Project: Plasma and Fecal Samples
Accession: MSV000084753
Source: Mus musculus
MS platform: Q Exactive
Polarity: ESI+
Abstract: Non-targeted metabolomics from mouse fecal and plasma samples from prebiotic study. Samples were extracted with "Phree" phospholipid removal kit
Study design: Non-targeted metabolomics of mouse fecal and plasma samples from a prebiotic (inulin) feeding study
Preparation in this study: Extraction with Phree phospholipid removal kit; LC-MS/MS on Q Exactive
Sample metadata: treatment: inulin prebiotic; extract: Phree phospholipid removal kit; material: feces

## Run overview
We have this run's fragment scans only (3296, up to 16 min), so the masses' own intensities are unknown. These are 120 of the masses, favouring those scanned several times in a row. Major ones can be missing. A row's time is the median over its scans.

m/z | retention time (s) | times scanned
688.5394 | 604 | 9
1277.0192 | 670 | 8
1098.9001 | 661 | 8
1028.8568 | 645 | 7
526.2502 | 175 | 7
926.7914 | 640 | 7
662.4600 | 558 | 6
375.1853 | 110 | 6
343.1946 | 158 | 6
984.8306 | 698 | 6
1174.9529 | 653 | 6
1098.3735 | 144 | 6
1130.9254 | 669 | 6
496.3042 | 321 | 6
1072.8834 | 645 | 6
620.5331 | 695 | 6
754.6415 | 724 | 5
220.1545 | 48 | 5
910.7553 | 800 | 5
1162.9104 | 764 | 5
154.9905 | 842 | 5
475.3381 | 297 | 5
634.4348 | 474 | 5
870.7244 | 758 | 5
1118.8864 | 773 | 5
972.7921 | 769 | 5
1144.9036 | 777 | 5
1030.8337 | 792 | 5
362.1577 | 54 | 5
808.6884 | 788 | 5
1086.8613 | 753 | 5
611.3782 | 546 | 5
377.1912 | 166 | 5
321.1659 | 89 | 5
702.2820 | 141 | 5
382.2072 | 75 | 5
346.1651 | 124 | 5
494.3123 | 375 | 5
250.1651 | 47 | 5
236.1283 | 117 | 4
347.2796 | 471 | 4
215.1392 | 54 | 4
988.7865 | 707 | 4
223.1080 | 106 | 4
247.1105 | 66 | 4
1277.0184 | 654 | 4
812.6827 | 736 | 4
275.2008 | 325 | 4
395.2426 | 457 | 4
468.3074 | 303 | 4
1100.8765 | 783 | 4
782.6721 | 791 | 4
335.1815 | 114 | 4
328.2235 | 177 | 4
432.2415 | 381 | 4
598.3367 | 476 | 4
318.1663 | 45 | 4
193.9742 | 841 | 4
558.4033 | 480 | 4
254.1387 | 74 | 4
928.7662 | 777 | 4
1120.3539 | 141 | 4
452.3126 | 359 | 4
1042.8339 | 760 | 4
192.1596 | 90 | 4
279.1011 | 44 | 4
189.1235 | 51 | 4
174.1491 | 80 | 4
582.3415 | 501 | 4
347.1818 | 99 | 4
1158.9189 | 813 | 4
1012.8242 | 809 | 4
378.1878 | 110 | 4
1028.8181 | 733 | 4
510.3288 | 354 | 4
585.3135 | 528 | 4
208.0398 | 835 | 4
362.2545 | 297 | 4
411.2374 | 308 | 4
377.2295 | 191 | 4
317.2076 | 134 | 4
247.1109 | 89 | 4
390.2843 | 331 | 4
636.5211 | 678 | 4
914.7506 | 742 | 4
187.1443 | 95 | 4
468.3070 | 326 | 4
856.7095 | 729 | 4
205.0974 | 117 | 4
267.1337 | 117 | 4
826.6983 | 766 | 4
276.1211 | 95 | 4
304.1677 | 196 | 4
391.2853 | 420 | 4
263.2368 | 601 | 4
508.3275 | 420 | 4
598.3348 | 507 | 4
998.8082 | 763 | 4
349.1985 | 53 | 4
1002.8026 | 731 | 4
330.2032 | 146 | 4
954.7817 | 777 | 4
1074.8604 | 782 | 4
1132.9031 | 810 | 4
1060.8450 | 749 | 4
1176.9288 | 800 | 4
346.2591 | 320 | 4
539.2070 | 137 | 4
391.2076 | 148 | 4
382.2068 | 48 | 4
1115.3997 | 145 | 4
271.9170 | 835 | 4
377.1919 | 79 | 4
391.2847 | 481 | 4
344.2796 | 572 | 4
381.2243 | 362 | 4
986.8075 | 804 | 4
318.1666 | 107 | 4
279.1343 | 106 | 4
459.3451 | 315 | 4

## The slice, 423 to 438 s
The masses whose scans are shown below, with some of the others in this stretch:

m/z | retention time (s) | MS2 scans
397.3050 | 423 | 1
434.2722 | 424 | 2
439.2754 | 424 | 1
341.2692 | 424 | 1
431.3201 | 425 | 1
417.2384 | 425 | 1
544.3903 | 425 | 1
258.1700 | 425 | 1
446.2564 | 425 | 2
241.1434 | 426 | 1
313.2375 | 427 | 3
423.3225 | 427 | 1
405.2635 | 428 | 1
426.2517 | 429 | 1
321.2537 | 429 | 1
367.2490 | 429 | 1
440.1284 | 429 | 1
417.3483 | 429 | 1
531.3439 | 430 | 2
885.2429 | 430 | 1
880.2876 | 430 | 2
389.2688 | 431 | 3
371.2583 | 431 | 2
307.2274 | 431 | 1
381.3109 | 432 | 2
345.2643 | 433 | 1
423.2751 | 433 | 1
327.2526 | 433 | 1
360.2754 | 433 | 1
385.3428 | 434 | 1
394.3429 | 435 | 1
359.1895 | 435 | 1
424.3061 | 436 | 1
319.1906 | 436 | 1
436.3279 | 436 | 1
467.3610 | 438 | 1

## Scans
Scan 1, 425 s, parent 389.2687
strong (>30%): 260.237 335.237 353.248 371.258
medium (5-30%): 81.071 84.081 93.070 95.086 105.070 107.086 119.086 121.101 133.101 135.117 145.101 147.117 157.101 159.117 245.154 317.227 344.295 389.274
Precursor loses H2O to 371.258, 2 H2O to 353.248, 3 H2O to 335.237. Low-mass fragments fit 159.117 C12H15+, 157.101 C12H13+, 147.117 C11H15+, 145.101 C11H13+, 135.117 C10H15+, 133.101 C10H13+, 121.101 C9H13+, 119.086 C9H11+, 107.086 C8H11+, 105.070 C8H9+, 95.086 C7H11+, 93.070 C7H9+, 84.081 C5H10N+, 81.071 C6H9+. Commonly read as 84.081 (lysine or pipecolate immonium), though other structures fit.

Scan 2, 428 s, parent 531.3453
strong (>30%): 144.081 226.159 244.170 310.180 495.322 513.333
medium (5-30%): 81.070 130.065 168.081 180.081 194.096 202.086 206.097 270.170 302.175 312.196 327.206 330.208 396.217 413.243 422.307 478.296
Low-mass fragments fit 144.081 C10H10N+, 130.065 C9H8N+, 81.070 C6H9+. Commonly read as 130.065 (indole methylene), though other structures fit. Candidate ion formulas, none certain: C30H47N2O6+ 0.42.

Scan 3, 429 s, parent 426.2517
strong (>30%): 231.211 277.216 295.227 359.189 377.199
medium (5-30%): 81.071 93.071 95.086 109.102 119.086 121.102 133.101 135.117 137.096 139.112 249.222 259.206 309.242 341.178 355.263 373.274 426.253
C19H40NO7S+; most likely C19H36O7S as [M+NH4]+. No structure assigned.
Fragment ions:
  81.071: C6H9+
  93.071: C7H9+
  95.086: C7H11+
  109.102: C8H13+
  119.086: C9H11+
  121.102: C9H13+
  133.101: C10H13+
  135.117: C10H15+
  137.096: C9H13O+
  139.112: C9H15O+
  231.211: C17H27+
  249.222: C17H29O+
  259.206: C18H27O+
  277.216: C18H29O2+
  295.227: C18H31O3+
  341.178: C18H29O4S+
  359.189: C18H31O5S+
  377.199: C18H33O6S+
  426.253: C19H40NO7S+ precursor

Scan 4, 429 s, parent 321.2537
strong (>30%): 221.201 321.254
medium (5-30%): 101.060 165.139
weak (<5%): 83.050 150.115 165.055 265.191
Tentative composition C19H33N2O2+. This spectrum alone may not be enough to confirm it.
Fragment ions:
  83.050: C5H7O+
  101.060: C5H9O2+
  165.139: C10H17N2+ (C9H16O2 lost)
  221.201: C14H25N2+ (C5H8O2 lost)
  265.191: C15H25N2O2+ (C4H8 lost)
  321.254: C19H33N2O2+ precursor

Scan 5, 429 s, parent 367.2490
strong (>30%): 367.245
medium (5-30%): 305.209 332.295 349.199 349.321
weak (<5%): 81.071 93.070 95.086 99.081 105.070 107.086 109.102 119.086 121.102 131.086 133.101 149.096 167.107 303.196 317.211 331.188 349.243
Low-mass fragments fit 149.096 C10H13O+, 133.101 C10H13+, 131.086 C10H11+, 121.102 C9H13+, 119.086 C9H11+, 109.102 C8H13+, 107.086 C8H11+, 105.070 C8H9+, 99.081 C6H11O+, 95.086 C7H11+, 93.070 C7H9+, 81.071 C6H9+.

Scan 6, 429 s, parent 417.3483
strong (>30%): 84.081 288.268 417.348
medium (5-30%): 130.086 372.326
Precursor loses CH3NO to 372.326. Candidate ion formulas, none certain: C26H45N2O2+ 0.85. Top candidate: [M+H]+ of C26H44N2O2. Under C26H45N2O2+: assigned product ions: 372.326 C25H42NO+, 288.268 C20H34N+, 130.086 C6H12NO2+, 84.081 C5H10N+.

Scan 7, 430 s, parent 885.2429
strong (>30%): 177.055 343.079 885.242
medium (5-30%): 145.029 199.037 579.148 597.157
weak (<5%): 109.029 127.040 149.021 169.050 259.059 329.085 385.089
Tentatively COc1cc(C=CC(=O)OCC2OC(COC(C)=O)(OC3OC(COC(C)=O)C(O)C(OC(C)=O)C3OC(C)=O)C(OC(=O)C=Cc3ccc(O)c(OC)c3)C2O)ccc1O or a related isomer (C40H46O21, [M+Na]+). Likely class: Carboxylic acids and derivatives.
Fragment ions:
  109.029: C6H5O2+
  127.040: C6H7O3+
  145.029: C9H5O2+
  149.021: C6H6NaO3+
  169.050: C8H9O4+
  177.055: C10H9O3+
  199.037: C10H8NaO3+
  259.059: C12H12NaO5+
  329.085: C12H18NaO9+
  343.079: C16H16NaO7+
  385.089: C18H18NaO8+
  597.157: C28H30NaO13+
  885.242: C40H46NaO21+ precursor

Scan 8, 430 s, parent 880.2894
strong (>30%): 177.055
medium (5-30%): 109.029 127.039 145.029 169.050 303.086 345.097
Comes out with scan 7, and the two masses fit one molecule, C40H46O21, as [M+Na]+ there and [M+NH4]+ here. Tentatively COc1cc(C=CC(=O)OCC2OC(COC(C)=O)(OC3OC(COC(C)=O)C(O)C(OC(C)=O)C3OC(C)=O)C(OC(=O)C=Cc3ccc(O)c(OC)c3)C2O)ccc1O or a related isomer (C40H46O21, [M+NH4]+). Likely class: Carboxylic acids and derivatives.
Fragment ions:
  109.029: C6H5O2+
  127.039: C6H7O3+
  145.029: C9H5O2+
  169.050: C8H9O4+
  177.055: C10H9O3+
  303.086: C16H15O6+
  345.097: C18H17O7+

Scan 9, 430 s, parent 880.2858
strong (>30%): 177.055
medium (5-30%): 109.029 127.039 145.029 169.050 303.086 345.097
Appears at about the same time as scan 7, and together they fit one molecule, C40H46O21, as [M+Na]+ there and [M+NH4]+ here. Tentatively COc1cc(C=CC(=O)OCC2OC(COC(C)=O)(OC3OC(COC(C)=O)C(O)C(OC(C)=O)C3OC(C)=O)C(OC(=O)C=Cc3ccc(O)c(OC)c3)C2O)ccc1O or a related isomer (C40H46O21, [M+NH4]+).
Fragment ions:
  109.029: C6H5O2+
  127.039: C6H7O3+
  145.029: C9H5O2+
  169.050: C8H9O4+
  177.055: C10H9O3+
  303.086: C16H15O6+
  345.097: C18H17O7+

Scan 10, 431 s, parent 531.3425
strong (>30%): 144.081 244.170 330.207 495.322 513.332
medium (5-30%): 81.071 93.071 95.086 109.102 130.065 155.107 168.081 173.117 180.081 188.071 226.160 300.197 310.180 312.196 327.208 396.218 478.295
Formula only (level 4): C30H46N2O6, [M+H]+.
Fragment ions:
  81.071: C6H9+
  93.071: C7H9+
  95.086: C7H11+
  109.102: C8H13+
  130.065: C9H8N+
  144.081: C10H10N+
  155.107: C9H15O2+
  168.081: C12H10N+
  173.117: C9H17O3+
  180.081: C13H10N+
  188.071: C11H10NO2+
  226.160: C16H20N+
  244.170: C16H22NO+
  300.197: C19H26NO2+
  310.180: C20H24NO2+
  312.196: C20H26NO2+
  327.208: C20H27N2O2+
  330.207: C20H28NO3+
  478.295: C30H40NO4+ (2 H2O + NH3 lost)
  495.322: C30H43N2O4+ (2 H2O lost)
  513.332: C30H45N2O5+ (H2O lost)

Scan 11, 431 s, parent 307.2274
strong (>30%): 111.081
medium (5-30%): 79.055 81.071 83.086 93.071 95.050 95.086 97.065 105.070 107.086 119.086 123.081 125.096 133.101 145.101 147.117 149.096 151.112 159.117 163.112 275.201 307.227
The ion is C19H31O3+.
Fragment ions:
  79.055: C6H7+
  81.071: C6H9+
  83.086: C6H11+
  93.071: C7H9+
  95.050: C6H7O+
  95.086: C7H11+
  97.065: C6H9O+
  105.070: C8H9+
  107.086: C8H11+
  111.081: C7H11O+ (C12H20O2 lost)
  119.086: C9H11+ (C10H20O3 lost)
  123.081: C8H11O+ (C11H20O2 lost)
  125.096: C8H13O+ (C11H18O2 lost)
  133.101: C10H13+ (C9H18O3 lost)
  145.101: C11H13+ (C8H18O3 lost)
  147.117: C11H15+ (C8H16O3 lost)
  149.096: C10H13O+ (C9H18O2 lost)
  151.112: C10H15O+ (C9H16O2 lost)
  159.117: C12H15+ (C7H16O3 lost)
  163.112: C11H15O+ (C8H16O2 lost)
  275.201: C18H27O2+ (CH4O lost)
  307.227: C19H31O3+ precursor

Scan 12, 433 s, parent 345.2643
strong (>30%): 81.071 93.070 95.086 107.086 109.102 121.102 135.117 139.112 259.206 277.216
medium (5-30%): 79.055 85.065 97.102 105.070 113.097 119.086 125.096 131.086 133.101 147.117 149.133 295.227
A weak lead: FA 18:1;O3 methyl ester, C19H36O5, [M+H]+.
Fragment ions:
  79.055: C6H7+
  81.071: C6H9+
  85.065: C5H9O+
  93.070: C7H9+
  95.086: C7H11+
  97.102: C7H13+
  105.070: C8H9+
  107.086: C8H11+
  109.102: C8H13+
  113.097: C7H13O+
  119.086: C9H11+
  121.102: C9H13+
  125.096: C8H13O+
  131.086: C10H11+
  133.101: C10H13+
  135.117: C10H15+
  139.112: C9H15O+
  147.117: C11H15+
  149.133: C11H17+
  259.206: C18H27O+
  277.216: C18H29O2+
  295.227: C18H31O3+

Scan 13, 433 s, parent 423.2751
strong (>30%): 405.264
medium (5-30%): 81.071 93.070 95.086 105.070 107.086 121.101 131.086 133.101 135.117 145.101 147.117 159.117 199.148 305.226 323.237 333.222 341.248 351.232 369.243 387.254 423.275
C24H39O6+; most likely C24H38O6 as [M+H]+. No structure assigned.
Fragment ions:
  81.071: C6H9+
  93.070: C7H9+
  95.086: C7H11+
  105.070: C8H9+
  107.086: C8H11+
  121.101: C9H13+
  131.086: C10H11+
  133.101: C10H13+
  135.117: C10H15+
  145.101: C11H13+
  147.117: C11H15+
  159.117: C12H15+
  199.148: C15H19+
  305.226: C23H29+
  323.237: C23H31O+
  333.222: C24H29O+
  341.248: C23H33O2+
  351.232: C24H31O2+
  369.243: C24H33O3+ (3 H2O lost)
  387.254: C24H35O4+ (2 H2O lost)
  405.264: C24H37O5+ (H2O lost)
  423.275: C24H39O6+ precursor

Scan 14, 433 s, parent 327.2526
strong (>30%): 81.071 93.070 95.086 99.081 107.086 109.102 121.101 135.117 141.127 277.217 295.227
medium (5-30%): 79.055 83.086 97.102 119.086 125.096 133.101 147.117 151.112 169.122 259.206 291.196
Comes out with scan 12, and together they fit one molecule, C19H36O5, as [M+H]+ there and [M+H-H2O]+ here. The ion is then C19H35O4+.
Possible structures for C19H34O4 [M+H]+ (probability):
  CCCCCC(=O)CCCC(=O)CCCCCCCC(=O)OC (in silico) (0.09)
  methyl 9,12-dioxooctadecanoate, CCCCCCC(=O)CCC(=O)CCCCCCCC(=O)OC (0.07)
  other (0.84)
Fragment ions:
  79.055: C6H7+
  81.071: C6H9+
  83.086: C6H11+
  93.070: C7H9+
  95.086: C7H11+
  97.102: C7H13+
  99.081: C6H11O+
  107.086: C8H11+
  109.102: C8H13+
  119.086: C9H11+
  121.101: C9H13+
  125.096: C8H13O+
  133.101: C10H13+
  135.117: C10H15+ (C9H20O4 lost)
  141.127: C9H17O+ (C10H18O3 lost)
  147.117: C11H15+
  151.112: C10H15O+ (C9H20O3 lost)
  169.122: C10H17O2+ (C9H18O2 lost)
  259.206: C18H27O+
  277.217: C18H29O2+
  295.227: C18H31O3+ (CH4O lost)

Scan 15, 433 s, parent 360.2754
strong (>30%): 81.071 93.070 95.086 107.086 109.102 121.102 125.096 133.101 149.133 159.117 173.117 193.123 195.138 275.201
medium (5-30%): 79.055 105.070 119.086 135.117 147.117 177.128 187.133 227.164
C19H38NO5+; most likely C19H34O5 as [M+NH4]+. No structure assigned.
Fragment ions:
  79.055: C6H7+
  81.071: C6H9+
  93.070: C7H9+
  95.086: C7H11+
  105.070: C8H9+
  107.086: C8H11+
  109.102: C8H13+
  119.086: C9H11+
  121.102: C9H13+
  125.096: C8H13O+
  133.101: C10H13+
  135.117: C10H15+
  147.117: C11H15+
  149.133: C11H17+
  159.117: C12H15+
  173.117: C9H17O3+ (C10H21NO2 lost)
  177.128: C12H17O+
  187.133: C10H19O3+ (C9H19NO2 lost)
  193.123: C12H17O2+
  195.138: C12H19O2+
  227.164: C13H23O3+ (C6H15NO2 lost)
  275.201: C18H27O2+

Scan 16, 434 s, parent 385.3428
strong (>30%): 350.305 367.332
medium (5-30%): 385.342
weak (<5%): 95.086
C22H45N2O3+; most likely C22H44N2O3 as [M+H]+. No structure assigned.
Fragment ions:
  95.086: C7H11+
  350.305: C22H40NO2+ (H2O + NH3 lost)
  367.332: C22H43N2O2+ (H2O lost)
  385.342: C22H45N2O3+ precursor

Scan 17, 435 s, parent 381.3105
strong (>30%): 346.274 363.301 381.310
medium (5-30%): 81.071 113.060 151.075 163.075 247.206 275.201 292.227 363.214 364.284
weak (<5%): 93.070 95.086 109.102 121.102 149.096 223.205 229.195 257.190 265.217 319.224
The ion is C22H41N2O3+.
Fragment ions:
  81.071: C6H9+
  93.070: C7H9+
  95.086: C7H11+
  109.102: C8H13+
  113.060: C6H9O2+
  121.102: C9H13+
  149.096: C10H13O+
  151.075: C9H11O2+
  163.075: C10H11O2+
  223.205: C15H27O+ (C7H14N2O2 lost)
  247.206: C17H27O+ (C5H14N2O2 lost)
  265.217: C17H29O2+ (C5H12N2O lost)
  292.227: C18H30NO2+ (C4H11NO lost)
  346.274: C22H36NO2+ (H2O + NH3 lost)
  363.301: C22H39N2O2+ (H2O lost)
  364.284: C22H38NO3+ (NH3 lost)
  381.310: C22H41N2O3+ precursor

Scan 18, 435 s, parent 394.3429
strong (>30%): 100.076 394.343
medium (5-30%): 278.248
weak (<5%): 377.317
C23H44N3O2+; most likely C23H43N3O2 as [M+H]+. No structure assigned.
Possible structures for C23H43N3O2 [M+H]+ (probability):
  CCCCCC=CCC=CCCCC(=O)NCCCCNCCCNC(C)=O (in silico) (0.15)
  other (0.85)
Fragment ions:
  100.076: C5H10NO+
  278.248: C18H32NO+ (C5H12N2O lost)
  377.317: C23H41N2O2+ (NH3 lost)
  394.343: C23H44N3O2+ precursor

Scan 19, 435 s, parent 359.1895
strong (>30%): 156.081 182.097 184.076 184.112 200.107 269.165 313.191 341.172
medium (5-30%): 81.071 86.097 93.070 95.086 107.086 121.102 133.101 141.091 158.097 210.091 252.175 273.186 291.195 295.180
Low-mass fragments fit 158.097 C11H12N+, 156.081 C11H10N+, 133.101 C10H13+, 121.102 C9H13+, 107.086 C8H11+, 95.086 C7H11+, 93.070 C7H9+, 86.097 C5H12N+, 81.071 C6H9+.

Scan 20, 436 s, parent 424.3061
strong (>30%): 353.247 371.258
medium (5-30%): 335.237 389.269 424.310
[M+NH4]+ of C24H38O5; probably 3-Dehydrocholic acid, CC(CCC(=O)O)C1CCC2C3C(O)CC4CC(=O)CCC4(C)C3CC(O)C12C or a near isomer.
Possible structures for C24H38O5 [M+NH4]+ (probability):
  3-Dehydrocholic acid, CC(CCC(=O)O)C1CCC2C3C(O)CC4CC(=O)CCC4(C)C3CC(O)C12C (0.42)
  6alpha,7alpha-Dihydroxy-3-oxo-5beta-cholan-24-oic Acid, CC(CCC(=O)O)C1CCC2C3C(O)C(O)C4CC(=O)CCC4(C)C3CCC12C (0.06)
  6beta,12alpha-Dihydroxy-3-oxo-5beta-cholan-24-oic Acid, CC(CCC(=O)O)C1CCC2C3CC(O)C4CC(=O)CCC4(C)C3CC(O)C12C (0.05)
  CC(CCC(=O)O)C1CCC2C3CCC4CC(O)CC(=O)C4(C)C3CC(O)C12C (0.05)
  other (0.42)
Fragment ions:
  335.237: C24H31O+
  353.247: C24H33O2+
  371.258: C24H35O3+ (2 H2O + NH3 lost)
  389.269: C24H37O4+ (H2O + NH3 lost)
  424.310: C24H42NO5+ precursor

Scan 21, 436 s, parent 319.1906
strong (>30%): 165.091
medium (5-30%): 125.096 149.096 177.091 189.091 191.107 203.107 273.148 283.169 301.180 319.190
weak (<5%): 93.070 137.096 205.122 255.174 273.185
The ion is C19H27O4+.
Fragment ions:
  93.070: C7H9+
  125.096: C8H13O+ (C11H14O3 lost)
  137.096: C9H13O+ (C10H14O3 lost)
  149.096: C10H13O+ (C9H14O3 lost)
  165.091: C10H13O2+ (C9H14O2 lost)
  177.091: C11H13O2+ (C8H14O2 lost)
  189.091: C12H13O2+ (C7H14O2 lost)
  191.107: C12H15O2+ (C7H12O2 lost)
  203.107: C13H15O2+ (C6H12O2 lost)
  205.122: C13H17O2+ (C6H10O2 lost)
  255.174: C18H23O+ (CH2O2 + H2O lost)
  273.148: C17H21O3+ (C2H6O lost)
  273.185: C18H25O2+ (CH2O2 lost)
  283.169: C19H23O2+ (2 H2O lost)
  301.180: C19H25O3+ (H2O lost)
  319.190: C19H27O4+ precursor

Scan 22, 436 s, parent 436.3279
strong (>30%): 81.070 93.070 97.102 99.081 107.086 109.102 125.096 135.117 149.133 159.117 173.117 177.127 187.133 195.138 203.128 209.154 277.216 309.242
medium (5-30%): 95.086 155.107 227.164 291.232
C22H46NO7+; most likely C22H42O7 as [M+NH4]+. No structure assigned.
Fragment ions:
  81.070: C6H9+
  93.070: C7H9+
  95.086: C7H11+
  97.102: C7H13+
  99.081: C6H11O+
  107.086: C8H11+
  109.102: C8H13+
  125.096: C8H13O+
  135.117: C10H15+
  149.133: C11H17+
  155.107: C9H15O2+
  159.117: C12H15+
  173.117: C9H17O3+
  177.127: C12H17O+
  187.133: C10H19O3+
  195.138: C12H19O2+
  203.128: C10H19O4+
  209.154: C13H21O2+
  227.164: C13H23O3+
  291.232: C19H31O2+
  309.242: C19H33O3+

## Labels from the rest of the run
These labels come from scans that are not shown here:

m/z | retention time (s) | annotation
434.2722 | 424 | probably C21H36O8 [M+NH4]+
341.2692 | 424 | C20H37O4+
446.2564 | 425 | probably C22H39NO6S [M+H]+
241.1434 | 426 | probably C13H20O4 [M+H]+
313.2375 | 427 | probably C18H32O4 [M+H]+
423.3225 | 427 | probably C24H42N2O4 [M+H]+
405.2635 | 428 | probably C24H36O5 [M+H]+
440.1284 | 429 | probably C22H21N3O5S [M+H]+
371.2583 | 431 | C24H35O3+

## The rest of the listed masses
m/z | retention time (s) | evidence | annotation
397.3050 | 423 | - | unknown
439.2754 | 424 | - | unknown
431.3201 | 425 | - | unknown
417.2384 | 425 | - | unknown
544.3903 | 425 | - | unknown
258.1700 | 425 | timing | probably [M+NH4]+ of the molecule that gives 241.1434 (C13H20O4)
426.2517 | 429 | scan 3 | probably C19H36O7S [M+NH4]+
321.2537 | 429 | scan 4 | tentatively C19H33N2O2+
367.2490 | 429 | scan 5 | unknown
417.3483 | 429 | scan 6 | unknown
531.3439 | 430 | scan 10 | probably C30H46N2O6 [M+H]+
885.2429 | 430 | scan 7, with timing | probably [M+Na]+ of the molecule that gives 880.2876 (C40H46O21)
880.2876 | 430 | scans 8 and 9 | tentatively COc1cc(C=CC(=O)OCC2OC(COC(C)=O)(OC3OC(COC(C)=O)C(O)C(OC(C)=O)C3OC(C)=O)C(OC(=O)C=Cc3ccc(O)c(OC)c3)C2O)ccc1O or an isomer, C40H46O21 [M+NH4]+
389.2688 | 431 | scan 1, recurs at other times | unknown (perhaps background, or a peak's tail)
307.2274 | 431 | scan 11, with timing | probably [M+H-2H2O]+ of the molecule that gives 360.2754 (C19H34O5)
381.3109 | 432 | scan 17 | C22H41N2O3+
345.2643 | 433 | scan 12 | tentatively FA 18:1;O3 methyl ester, C19H36O5 [M+H]+
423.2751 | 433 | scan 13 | probably C24H38O6 [M+H]+
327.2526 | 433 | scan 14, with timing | probably [M+H-H2O]+ of the molecule that gives 345.2643 (tentatively FA 18:1;O3 methyl ester)
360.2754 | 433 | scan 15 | probably C19H34O5 [M+NH4]+
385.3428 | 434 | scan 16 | probably C22H44N2O3 [M+H]+
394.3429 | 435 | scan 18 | probably C23H43N3O2 [M+H]+
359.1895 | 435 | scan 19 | unknown
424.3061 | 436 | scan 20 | likely 3-Dehydrocholic acid or an isomer, C24H38O5 [M+NH4]+
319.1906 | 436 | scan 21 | C19H27O4+
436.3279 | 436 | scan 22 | probably C22H42O7 [M+NH4]+
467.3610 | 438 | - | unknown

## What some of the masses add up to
- At 426 s, 2 masses probably come from one molecule, C13H20O4: 241.1434 [M+H]+ and 258.1700 [M+NH4]+.
- At 430 s, 2 masses probably come from one molecule, tentatively COc1cc(C=CC(=O)OCC2OC(COC(C)=O)(OC3OC(COC(C)=O)C(O)C(OC(C)=O)C3OC(C)=O)C(OC(=O)C=Cc3ccc(O)c(OC)c3)C2O)ccc1O or an isomer (C40H46O21): 880.2876 [M+NH4]+ and 885.2429 [M+Na]+.
- At 433 s, 2 masses probably come from one molecule, tentatively FA 18:1;O3 methyl ester (C19H36O5): 345.2643 [M+H]+ and 327.2526 [M+H-H2O]+.
- At 433 s, 2 masses probably come from one molecule, C19H34O5: 360.2754 [M+NH4]+ and 307.2274 [M+H-2H2O]+.